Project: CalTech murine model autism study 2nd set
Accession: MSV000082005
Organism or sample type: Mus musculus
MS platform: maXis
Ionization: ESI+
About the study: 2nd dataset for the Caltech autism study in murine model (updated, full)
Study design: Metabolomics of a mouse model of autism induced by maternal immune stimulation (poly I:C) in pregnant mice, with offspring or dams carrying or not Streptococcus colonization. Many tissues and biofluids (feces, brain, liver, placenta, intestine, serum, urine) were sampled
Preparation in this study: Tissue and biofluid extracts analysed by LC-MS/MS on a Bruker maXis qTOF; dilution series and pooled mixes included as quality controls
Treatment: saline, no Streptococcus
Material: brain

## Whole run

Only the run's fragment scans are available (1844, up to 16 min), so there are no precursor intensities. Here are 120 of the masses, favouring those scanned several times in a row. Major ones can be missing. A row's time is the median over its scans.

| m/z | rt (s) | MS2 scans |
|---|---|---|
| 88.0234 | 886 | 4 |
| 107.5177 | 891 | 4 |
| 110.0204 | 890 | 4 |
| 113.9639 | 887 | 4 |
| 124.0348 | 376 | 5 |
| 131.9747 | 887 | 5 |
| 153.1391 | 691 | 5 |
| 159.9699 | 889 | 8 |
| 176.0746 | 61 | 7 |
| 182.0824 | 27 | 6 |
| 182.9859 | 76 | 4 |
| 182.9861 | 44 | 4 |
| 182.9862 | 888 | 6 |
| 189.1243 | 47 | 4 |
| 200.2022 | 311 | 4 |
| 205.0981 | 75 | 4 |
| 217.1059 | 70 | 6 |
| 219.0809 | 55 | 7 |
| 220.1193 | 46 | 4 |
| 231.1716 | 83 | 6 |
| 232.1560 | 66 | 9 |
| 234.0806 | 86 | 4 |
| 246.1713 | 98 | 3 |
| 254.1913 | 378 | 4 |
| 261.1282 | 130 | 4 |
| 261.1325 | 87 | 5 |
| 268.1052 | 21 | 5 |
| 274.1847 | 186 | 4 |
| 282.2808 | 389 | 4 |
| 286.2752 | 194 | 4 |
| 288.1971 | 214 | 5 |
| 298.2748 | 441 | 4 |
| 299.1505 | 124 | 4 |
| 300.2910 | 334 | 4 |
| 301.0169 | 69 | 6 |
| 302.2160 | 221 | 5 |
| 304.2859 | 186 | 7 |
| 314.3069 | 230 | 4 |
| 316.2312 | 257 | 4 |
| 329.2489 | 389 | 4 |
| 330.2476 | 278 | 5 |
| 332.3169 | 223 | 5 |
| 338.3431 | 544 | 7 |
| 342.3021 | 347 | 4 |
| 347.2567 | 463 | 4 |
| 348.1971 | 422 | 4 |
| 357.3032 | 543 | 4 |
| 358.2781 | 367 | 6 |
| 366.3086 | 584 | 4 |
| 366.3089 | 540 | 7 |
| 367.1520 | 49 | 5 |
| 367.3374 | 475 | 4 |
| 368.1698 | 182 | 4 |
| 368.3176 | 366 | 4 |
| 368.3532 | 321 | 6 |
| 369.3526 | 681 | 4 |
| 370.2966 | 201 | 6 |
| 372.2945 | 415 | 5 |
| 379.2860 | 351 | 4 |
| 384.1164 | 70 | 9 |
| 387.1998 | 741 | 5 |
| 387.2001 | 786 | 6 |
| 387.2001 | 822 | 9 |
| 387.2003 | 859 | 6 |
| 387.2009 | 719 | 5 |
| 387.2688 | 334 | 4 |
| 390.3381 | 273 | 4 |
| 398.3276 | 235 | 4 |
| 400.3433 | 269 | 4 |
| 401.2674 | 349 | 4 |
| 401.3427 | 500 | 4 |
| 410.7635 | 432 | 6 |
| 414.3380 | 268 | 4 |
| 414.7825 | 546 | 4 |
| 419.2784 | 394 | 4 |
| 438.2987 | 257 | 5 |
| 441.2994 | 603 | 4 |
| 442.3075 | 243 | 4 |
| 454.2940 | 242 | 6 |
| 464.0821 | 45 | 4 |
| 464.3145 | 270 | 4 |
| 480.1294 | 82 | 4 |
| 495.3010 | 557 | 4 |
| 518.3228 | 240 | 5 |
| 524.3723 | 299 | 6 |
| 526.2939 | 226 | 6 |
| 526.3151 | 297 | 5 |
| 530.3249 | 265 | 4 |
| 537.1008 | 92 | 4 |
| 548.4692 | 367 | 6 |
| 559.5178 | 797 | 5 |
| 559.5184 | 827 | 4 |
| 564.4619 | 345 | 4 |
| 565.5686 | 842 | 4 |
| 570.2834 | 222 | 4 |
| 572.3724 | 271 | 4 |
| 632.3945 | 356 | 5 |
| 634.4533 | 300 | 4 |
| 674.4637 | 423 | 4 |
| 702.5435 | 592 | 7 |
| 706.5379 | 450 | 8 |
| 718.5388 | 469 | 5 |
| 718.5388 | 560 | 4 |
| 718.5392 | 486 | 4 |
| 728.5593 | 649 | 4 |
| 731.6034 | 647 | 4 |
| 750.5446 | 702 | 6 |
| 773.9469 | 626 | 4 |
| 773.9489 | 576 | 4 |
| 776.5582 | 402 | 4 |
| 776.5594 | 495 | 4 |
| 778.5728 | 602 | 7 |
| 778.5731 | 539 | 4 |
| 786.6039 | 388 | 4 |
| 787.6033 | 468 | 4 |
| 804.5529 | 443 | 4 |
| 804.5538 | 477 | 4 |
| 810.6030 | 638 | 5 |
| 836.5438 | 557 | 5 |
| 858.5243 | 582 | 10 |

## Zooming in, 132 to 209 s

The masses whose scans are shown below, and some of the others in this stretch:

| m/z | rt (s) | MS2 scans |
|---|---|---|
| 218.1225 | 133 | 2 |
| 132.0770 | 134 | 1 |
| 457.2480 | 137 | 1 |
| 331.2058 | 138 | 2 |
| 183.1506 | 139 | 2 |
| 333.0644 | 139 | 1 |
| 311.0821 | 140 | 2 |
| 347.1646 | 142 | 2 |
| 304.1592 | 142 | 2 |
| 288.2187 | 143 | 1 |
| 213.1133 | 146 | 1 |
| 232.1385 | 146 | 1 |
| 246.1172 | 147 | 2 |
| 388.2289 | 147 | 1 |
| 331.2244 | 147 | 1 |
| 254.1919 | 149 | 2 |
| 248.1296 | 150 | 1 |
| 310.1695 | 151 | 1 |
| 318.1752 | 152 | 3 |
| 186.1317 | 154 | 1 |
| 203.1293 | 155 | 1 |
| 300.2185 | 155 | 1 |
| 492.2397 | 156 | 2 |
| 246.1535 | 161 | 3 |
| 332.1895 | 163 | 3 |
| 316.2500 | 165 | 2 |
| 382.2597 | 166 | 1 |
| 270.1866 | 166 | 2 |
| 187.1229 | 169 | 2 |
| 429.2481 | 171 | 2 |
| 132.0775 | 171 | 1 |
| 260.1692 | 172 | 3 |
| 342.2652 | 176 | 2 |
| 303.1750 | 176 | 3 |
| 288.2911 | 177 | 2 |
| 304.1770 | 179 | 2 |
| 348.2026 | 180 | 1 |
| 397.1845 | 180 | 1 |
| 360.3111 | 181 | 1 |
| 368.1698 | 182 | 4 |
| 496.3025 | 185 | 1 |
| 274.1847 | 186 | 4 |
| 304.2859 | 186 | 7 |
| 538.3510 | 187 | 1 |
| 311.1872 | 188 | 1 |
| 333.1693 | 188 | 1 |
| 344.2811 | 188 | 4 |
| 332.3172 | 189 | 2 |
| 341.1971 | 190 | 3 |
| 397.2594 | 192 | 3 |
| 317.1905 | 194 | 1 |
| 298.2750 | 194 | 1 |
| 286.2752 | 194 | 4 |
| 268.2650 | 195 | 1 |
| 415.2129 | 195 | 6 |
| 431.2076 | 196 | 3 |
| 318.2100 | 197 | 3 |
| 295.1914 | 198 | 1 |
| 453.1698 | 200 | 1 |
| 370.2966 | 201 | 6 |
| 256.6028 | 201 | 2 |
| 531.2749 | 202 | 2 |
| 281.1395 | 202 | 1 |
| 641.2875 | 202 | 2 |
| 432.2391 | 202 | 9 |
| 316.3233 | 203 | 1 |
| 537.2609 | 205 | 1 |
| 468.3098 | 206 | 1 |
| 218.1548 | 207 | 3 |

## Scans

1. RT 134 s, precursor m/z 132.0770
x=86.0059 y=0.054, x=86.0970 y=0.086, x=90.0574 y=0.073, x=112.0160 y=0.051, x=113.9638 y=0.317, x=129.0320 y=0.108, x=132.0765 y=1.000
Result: Ion formula probably C4H10N3O2+. A better scan would help confirm this.

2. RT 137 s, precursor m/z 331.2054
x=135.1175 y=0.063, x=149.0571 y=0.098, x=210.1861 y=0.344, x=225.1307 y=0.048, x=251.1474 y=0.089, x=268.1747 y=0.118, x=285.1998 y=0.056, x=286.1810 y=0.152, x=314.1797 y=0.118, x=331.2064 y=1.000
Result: Losses from the precursor: NH3 to 314.1797, CH2O2 to 285.1998. Fragments with one fitting formula: 135.1175 C10H15+.

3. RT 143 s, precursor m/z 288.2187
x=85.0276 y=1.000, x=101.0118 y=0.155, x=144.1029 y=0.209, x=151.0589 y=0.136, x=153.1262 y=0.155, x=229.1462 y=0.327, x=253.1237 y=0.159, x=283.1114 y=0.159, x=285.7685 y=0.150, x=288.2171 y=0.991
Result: Losses from the precursor: C3H9N to 229.1462. Fragments with one fitting formula: 144.1029 C7H14NO2+.

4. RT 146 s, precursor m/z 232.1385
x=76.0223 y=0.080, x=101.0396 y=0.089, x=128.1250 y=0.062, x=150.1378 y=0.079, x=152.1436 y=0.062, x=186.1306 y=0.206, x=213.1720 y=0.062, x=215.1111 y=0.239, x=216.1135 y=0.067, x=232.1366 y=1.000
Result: Ion formula probably C11H22NO2S+. The call may need more than this one scan.

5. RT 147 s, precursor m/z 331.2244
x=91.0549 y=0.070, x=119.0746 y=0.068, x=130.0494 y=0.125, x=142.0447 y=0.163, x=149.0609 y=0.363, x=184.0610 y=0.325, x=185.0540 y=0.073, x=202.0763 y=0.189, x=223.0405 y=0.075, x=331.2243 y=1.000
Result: Fragments with one fitting formula: 130.0494 C5H8NO3+, 91.0549 C7H7+. Possible markers: 91.0549 (benzyl or tropylium).

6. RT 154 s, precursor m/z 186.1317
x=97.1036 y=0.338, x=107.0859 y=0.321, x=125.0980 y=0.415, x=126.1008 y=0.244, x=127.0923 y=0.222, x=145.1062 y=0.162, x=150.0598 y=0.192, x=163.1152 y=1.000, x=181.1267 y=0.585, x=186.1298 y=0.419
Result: No annotation.

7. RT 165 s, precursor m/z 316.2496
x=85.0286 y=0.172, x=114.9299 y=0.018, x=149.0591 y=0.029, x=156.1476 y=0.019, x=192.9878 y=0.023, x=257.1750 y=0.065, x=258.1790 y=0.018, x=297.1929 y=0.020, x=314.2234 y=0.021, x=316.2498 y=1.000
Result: Ion formula C17H34NO4+; adduct and structure open. Likely class: Fatty Acyls.
Peak assignments:
m/z 85.0286 C4H5O2+
m/z 149.0591 C9H9O2+
m/z 257.1750 C14H25O4+ (loss of C3H9N)
m/z 316.2498 C17H34NO4+ (precursor)

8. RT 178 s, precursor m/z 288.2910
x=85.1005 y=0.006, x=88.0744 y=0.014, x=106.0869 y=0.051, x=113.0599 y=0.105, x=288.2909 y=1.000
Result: Ion formula C17H38NO2+; adduct and structure open.

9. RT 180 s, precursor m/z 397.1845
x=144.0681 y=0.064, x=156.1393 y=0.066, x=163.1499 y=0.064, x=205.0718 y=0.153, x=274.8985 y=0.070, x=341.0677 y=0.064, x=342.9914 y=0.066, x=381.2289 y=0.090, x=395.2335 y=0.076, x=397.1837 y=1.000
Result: Fragments with one fitting formula: 156.1393 C9H18NO+.

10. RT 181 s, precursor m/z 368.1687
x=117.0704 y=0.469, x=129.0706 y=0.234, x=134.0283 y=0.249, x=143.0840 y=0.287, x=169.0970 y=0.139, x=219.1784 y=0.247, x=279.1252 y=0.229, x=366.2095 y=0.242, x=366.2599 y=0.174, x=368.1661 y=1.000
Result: Fragments with one fitting formula: 129.0706 C10H9+, 117.0704 C9H9+.

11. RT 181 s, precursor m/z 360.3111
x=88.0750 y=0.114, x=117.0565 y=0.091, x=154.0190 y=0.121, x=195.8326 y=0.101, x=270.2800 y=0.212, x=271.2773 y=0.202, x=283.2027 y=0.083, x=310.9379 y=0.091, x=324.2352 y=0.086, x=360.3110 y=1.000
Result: Ion formula probably C20H42NO4+.

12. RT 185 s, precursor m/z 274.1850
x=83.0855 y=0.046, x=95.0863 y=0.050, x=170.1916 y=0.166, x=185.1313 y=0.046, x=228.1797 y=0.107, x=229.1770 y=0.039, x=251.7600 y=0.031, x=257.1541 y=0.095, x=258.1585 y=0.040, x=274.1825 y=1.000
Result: Losses from the precursor: CH2O2 to 228.1797. Fragments with one fitting formula: 170.1916 C11H24N+, 95.0863 C7H11+, 83.0855 C6H11+.

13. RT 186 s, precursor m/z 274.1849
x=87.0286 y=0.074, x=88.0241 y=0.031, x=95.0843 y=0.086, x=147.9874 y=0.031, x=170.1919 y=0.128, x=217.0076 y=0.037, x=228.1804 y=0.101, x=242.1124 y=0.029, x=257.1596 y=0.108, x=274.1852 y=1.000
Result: Losses from the precursor: NH3 to 257.1596, CH2O2 to 228.1804.

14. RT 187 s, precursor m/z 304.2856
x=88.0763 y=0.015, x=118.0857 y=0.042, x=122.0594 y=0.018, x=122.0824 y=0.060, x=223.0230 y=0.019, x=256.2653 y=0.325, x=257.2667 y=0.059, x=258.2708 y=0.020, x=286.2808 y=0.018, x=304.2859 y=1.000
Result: Ion formula probably C17H38NO3+. A better scan would help confirm this.
Peak assignments:
m/z 88.0763 C4H10NO+
m/z 118.0857 C5H12NO2+
m/z 122.0824 C4H12NO3+
m/z 256.2653 C16H34NO+ (loss of CH4O2)
m/z 304.2859 C17H38NO3+ (precursor)

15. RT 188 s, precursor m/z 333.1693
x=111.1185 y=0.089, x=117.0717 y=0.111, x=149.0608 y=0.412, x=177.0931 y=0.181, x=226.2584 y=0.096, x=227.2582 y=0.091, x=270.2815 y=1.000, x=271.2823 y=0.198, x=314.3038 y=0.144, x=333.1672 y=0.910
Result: Unassigned.

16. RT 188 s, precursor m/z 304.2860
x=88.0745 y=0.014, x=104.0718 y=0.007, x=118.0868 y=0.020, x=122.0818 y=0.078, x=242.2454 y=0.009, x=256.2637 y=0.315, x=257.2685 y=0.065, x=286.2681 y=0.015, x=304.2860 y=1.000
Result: [M+H]+ of C17H37NO3; a weak lead is N,N-bis(2-hydroxyethyl)tridecan-1-amine oxide, CCCCCCCCCCCCC[N+]([O-])(CCO)CCO or something close to it. Likely class: Organonitrogen compounds.
Peak assignments:
m/z 118.0868 C5H12NO2+
m/z 122.0818 C4H12NO3+
m/z 256.2637 C16H34NO+ (loss of CH4O2)
m/z 304.2860 C17H38NO3+ (precursor)
Chance of each structure for C17H37NO3 [M+H]+:
N,N-bis(2-hydroxyethyl)tridecan-1-amine oxide, CCCCCCCCCCCCC[N+]([O-])(CCO)CCO (0.40)
not listed (0.60)

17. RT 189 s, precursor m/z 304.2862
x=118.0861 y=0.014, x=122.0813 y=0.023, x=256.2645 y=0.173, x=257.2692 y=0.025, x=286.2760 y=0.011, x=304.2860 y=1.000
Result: [M+H]+ of C17H37NO3; a weak lead is N,N-bis(2-hydroxyethyl)tridecan-1-amine oxide, CCCCCCCCCCCCC[N+]([O-])(CCO)CCO or something close to it. Likely class: Organonitrogen compounds.
Peak assignments:
m/z 118.0861 C5H12NO2+
m/z 122.0813 C4H12NO3+
m/z 256.2645 C16H34NO+ (loss of CH4O2)
m/z 286.2760 C17H36NO2+ (loss of H2O)
m/z 304.2860 C17H38NO3+ (precursor)
Chance of each structure for C17H37NO3 [M+H]+:
N,N-bis(2-hydroxyethyl)tridecan-1-amine oxide, CCCCCCCCCCCCC[N+]([O-])(CCO)CCO (0.40)
not listed (0.60)

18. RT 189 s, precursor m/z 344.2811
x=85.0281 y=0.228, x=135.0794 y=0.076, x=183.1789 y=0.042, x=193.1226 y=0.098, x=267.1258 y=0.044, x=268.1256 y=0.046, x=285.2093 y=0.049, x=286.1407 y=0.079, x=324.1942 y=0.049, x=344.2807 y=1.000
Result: Ion formula C19H38NO4+; adduct and structure open. A better scan would help confirm this.

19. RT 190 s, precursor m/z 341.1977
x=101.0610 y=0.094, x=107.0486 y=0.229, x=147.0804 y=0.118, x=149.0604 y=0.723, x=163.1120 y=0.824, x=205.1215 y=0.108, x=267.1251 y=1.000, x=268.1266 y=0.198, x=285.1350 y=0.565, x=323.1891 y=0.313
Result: Ion formula C18H29O6+; adduct and structure open.
Peak assignments:
m/z 107.0486 C7H7O+
m/z 147.0804 C10H11O+
m/z 149.0604 C9H9O2+
m/z 163.1120 C11H15O+
m/z 205.1215 C13H17O2+
m/z 285.1350 C14H21O6+ (loss of C4H8)

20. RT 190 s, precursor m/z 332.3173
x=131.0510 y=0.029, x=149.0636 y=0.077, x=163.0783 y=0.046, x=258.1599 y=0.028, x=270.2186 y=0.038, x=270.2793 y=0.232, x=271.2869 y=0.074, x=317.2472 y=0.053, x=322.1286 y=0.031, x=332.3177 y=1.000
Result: Ion formula probably C19H42NO3+.

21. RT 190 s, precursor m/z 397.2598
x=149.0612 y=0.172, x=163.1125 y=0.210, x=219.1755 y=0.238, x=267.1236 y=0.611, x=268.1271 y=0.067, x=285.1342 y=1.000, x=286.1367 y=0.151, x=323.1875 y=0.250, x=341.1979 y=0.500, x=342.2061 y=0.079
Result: [M+H]+ of C22H36O6; a weak lead is CC(C)(C)c1cc(CCC(=O)OCC(CO)(CO)CO)cc(C(C)(C)C)c1O or something close to it. Likely class: Fatty Acyls.
Peak assignments:
m/z 163.1125 C11H15O+
m/z 219.1755 C15H23O+
m/z 267.1236 C14H19O5+
m/z 285.1342 C14H21O6+
m/z 323.1875 C18H27O5+ (loss of C4H10O)
m/z 341.1979 C18H29O6+ (loss of C4H8)
Chance of each structure for C22H36O6 [M+H]+:
CC(C)(C)c1cc(CCC(=O)OCC(CO)(CO)CO)cc(C(C)(C)C)c1O (0.45)
not listed (0.55)

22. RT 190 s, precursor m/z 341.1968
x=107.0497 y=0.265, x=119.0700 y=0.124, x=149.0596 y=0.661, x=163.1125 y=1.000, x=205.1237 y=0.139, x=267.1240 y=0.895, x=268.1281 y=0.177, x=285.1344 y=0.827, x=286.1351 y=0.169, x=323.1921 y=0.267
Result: C18H29O6+; most likely C18H28O6 as [M+H]+. No structure assigned.
Peak assignments:
m/z 107.0497 C7H7O+
m/z 119.0700 C5H11O3+
m/z 149.0596 C9H9O2+
m/z 163.1125 C11H15O+
m/z 205.1237 C13H17O2+
m/z 267.1240 C14H19O5+ (loss of C4H10O)
m/z 285.1344 C14H21O6+ (loss of C4H8)
Chance of each structure for C18H28O6 [M+H]+:
CC(C)(C)c1cc(CCC(=O)OCC(CO)(CO)CO)ccc1O (in silico) (0.21)
not listed (0.79)

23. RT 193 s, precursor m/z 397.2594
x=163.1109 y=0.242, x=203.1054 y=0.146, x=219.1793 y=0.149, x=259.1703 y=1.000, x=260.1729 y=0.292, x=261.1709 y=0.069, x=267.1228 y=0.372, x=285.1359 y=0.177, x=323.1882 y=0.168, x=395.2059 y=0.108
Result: Ion formula C22H37O6+; adduct and structure open. A better scan would help confirm this. Much of the strong signal is not assigned to this ion.

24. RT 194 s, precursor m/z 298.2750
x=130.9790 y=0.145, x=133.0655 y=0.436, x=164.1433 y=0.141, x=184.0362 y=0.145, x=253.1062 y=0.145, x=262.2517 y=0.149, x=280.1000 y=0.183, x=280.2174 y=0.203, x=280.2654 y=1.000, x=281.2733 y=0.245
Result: Ion formula C18H36NO2+; adduct and structure open.

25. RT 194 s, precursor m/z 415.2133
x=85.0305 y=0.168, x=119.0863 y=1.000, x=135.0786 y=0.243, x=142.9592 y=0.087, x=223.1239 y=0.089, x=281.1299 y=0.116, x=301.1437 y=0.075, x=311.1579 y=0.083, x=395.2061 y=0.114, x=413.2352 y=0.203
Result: Ion formula probably C24H31O6+.
Peak assignments:
m/z 119.0863 C9H11+
m/z 301.1437 C18H21O4+
Chance of each structure:
Dimethyldibenzylidene sorbitol, Cc1ccc(C2OC3COC(c4ccc(C)c(C)c4)OC3C(C(O)CO)O2)cc1C as [M+H]+ (0.14)
CCc1ccc(C2OC3COC(c4ccc(CC)cc4)OC3C(C(O)CO)O2)cc1 as [M+H]+ (0.08)
Schizandrin, COc1cc2c(c(OC)c1OC)-c1c(cc(OC)c(OC)c1OC)CC(C)(O)C(C)C2 as [M+H-H2O]+ (0.05)
Cc1ccc(C2OC3COC(c4ccc(C)cc4C)OC3C(C(O)CO)O2)c(C)c1 as [M+H]+ (0.03)
not listed (0.70)

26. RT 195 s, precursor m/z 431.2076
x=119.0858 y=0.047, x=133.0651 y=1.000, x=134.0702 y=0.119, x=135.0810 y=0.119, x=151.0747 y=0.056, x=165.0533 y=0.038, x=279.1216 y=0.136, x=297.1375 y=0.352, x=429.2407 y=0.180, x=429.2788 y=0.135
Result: Ion formula probably C24H31O7+. A better scan would help confirm this.
Peak assignments:
m/z 119.0858 C9H11+
m/z 133.0651 C9H9O+
m/z 135.0810 C9H11O+
m/z 151.0747 C9H11O2+
m/z 279.1216 C15H19O5+

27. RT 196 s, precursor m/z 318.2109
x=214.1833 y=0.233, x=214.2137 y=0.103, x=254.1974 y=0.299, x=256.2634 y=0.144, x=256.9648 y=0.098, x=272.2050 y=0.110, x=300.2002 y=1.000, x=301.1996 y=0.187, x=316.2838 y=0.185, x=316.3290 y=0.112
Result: Ion formula probably C16H32NO3S+.

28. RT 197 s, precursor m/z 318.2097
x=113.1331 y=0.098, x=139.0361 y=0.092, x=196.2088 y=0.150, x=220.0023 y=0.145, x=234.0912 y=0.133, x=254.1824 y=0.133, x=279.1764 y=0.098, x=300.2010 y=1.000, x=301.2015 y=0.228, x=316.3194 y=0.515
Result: Ion formula probably C16H32NO3S+.

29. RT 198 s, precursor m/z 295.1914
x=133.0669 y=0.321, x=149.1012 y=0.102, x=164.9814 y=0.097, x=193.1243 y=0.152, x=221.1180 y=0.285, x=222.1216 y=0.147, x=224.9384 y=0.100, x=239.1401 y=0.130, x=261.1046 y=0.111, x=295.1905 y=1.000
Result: Ion formula probably C17H27O4+.

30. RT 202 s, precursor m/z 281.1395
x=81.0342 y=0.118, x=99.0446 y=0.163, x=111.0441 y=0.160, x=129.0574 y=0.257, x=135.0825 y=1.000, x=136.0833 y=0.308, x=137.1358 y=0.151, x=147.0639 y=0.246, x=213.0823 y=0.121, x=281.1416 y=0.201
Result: Ion formula C15H21O5+; adduct and structure open. A better scan would help confirm this. Much of the strong signal is not assigned to this ion.

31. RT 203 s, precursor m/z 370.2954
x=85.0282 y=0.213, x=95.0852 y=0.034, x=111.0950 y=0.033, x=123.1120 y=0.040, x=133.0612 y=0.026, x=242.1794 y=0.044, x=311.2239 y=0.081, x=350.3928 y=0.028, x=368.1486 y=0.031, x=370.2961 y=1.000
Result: Ion formula C21H40NO4+; adduct and structure open.
Peak assignments:
m/z 85.0282 C4H5O2+
m/z 95.0852 C7H11+
m/z 311.2239 C18H31O4+ (loss of C3H9N)
m/z 370.2961 C21H40NO4+ (precursor)

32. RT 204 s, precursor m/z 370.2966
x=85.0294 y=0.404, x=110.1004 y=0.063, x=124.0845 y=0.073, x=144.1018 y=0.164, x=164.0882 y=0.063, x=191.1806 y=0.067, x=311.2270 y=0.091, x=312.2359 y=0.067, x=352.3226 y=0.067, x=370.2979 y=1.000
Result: Ion formula C21H40NO4+; adduct and structure open.

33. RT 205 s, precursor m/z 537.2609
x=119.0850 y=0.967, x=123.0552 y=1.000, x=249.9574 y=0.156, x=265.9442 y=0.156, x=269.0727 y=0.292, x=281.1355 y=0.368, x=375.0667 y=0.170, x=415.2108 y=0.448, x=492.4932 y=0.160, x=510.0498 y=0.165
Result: Fragments with one fitting formula: 119.0850 C9H11+. Formula candidates: C30H37N2O7+ 0.10.

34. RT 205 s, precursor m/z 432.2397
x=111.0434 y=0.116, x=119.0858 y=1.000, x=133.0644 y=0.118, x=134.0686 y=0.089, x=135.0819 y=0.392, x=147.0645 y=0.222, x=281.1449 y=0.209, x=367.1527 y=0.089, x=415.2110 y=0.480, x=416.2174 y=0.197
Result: Ion formula probably C24H34NO6+.
Peak assignments:
m/z 111.0434 C6H7O2+
m/z 119.0858 C9H11+
m/z 133.0644 C9H9O+
m/z 147.0645 C6H11O4+
m/z 415.2110 C24H31O6+ (loss of NH3)

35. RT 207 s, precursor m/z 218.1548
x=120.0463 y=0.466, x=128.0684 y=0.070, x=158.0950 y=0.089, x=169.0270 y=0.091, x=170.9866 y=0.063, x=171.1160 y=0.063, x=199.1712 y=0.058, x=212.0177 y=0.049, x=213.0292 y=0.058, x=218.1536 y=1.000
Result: Ion formula C14H20NO+; adduct and structure open. A better scan would help confirm this.

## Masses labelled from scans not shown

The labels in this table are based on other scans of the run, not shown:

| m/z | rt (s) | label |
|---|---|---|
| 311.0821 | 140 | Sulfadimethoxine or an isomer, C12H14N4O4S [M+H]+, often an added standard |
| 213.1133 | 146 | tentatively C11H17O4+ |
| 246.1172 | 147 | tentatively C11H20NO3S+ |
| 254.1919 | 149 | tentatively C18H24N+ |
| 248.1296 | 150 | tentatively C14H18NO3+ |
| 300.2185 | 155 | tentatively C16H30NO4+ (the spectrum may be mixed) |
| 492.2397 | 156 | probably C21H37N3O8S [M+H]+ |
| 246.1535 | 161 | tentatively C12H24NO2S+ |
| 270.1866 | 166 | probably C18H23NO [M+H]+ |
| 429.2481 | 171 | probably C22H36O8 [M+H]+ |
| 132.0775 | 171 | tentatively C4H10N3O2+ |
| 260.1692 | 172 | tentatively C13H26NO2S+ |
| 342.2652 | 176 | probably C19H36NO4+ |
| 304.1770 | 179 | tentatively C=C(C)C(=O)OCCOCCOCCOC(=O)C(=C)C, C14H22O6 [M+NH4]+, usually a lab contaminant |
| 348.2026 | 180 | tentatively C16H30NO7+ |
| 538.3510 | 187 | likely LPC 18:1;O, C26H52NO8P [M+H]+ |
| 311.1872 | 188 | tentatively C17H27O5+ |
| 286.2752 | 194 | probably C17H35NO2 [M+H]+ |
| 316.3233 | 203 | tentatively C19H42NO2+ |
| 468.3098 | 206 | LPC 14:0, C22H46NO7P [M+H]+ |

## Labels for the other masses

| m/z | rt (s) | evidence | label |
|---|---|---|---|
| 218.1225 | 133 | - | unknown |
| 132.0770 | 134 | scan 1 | tentatively C4H10N3O2+ |
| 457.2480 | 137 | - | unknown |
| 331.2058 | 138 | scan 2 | unknown |
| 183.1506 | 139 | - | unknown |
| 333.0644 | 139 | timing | probably [M+Na]+ of the molecule that gives 311.0821 (Sulfadimethoxine or an isomer), often an added standard |
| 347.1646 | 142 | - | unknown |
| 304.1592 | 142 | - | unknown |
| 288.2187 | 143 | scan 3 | unknown |
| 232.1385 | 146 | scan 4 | tentatively C11H22NO2S+ |
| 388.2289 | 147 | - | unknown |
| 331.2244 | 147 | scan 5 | unknown |
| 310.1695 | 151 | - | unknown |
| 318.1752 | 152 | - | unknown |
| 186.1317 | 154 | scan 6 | unknown |
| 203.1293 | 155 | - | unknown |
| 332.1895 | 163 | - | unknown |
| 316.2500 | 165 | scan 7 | C17H34NO4+ |
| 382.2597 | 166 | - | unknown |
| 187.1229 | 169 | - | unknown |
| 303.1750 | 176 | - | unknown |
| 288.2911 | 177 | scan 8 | probably C17H38NO2+ |
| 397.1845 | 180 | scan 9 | unknown |
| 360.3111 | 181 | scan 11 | tentatively C20H42NO4+ |
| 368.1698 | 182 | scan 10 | unknown |
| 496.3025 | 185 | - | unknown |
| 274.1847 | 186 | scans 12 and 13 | unknown |
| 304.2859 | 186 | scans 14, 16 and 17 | tentatively N,N-bis(2-hydroxyethyl)tridecan-1-amine oxide or an isomer, C17H37NO3 [M+H]+, usually a lab contaminant |
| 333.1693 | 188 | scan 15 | unknown |
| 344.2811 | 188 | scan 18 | probably C19H38NO4+ |
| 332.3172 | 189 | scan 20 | tentatively C19H42NO3+ |
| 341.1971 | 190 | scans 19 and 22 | probably C18H28O6 [M+H]+ |
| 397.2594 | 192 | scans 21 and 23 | tentatively CC(C)(C)c1cc(CCC(=O)OCC(CO)(CO)CO)cc(C(C)(C)C)c1O or an isomer, C22H36O6 [M+H]+, usually a lab contaminant |
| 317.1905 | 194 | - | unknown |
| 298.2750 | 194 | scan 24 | probably C18H36NO2+ |
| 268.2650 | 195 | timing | probably [M+H-H2O]+ of the molecule that gives 286.2752 (C17H35NO2) |
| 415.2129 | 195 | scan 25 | tentatively C24H31O6+ |
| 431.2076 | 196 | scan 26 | tentatively C24H31O7+ |
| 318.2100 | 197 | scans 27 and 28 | tentatively C16H32NO3S+ |
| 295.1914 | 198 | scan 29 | tentatively C17H27O4+ |
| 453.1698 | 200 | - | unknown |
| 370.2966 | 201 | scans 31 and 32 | C21H40NO4+ |
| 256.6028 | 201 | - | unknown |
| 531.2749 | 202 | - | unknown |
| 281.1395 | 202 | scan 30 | probably C15H21O5+ (the spectrum may be mixed) |
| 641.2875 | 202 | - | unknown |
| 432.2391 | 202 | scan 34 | tentatively C24H34NO6+ |
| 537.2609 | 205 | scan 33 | unknown |
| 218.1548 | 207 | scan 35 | probably C14H20NO+ |

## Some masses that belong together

- At 140 s, 2 masses probably come from one molecule, Sulfadimethoxine or an isomer (C12H14N4O4S), often an added standard: 311.0821 [M+H]+ and 333.0644 [M+Na]+.
- At 194 s, 2 masses probably come from one molecule, C17H35NO2: 286.2752 [M+H]+ and 268.2650 [M+H-H2O]+.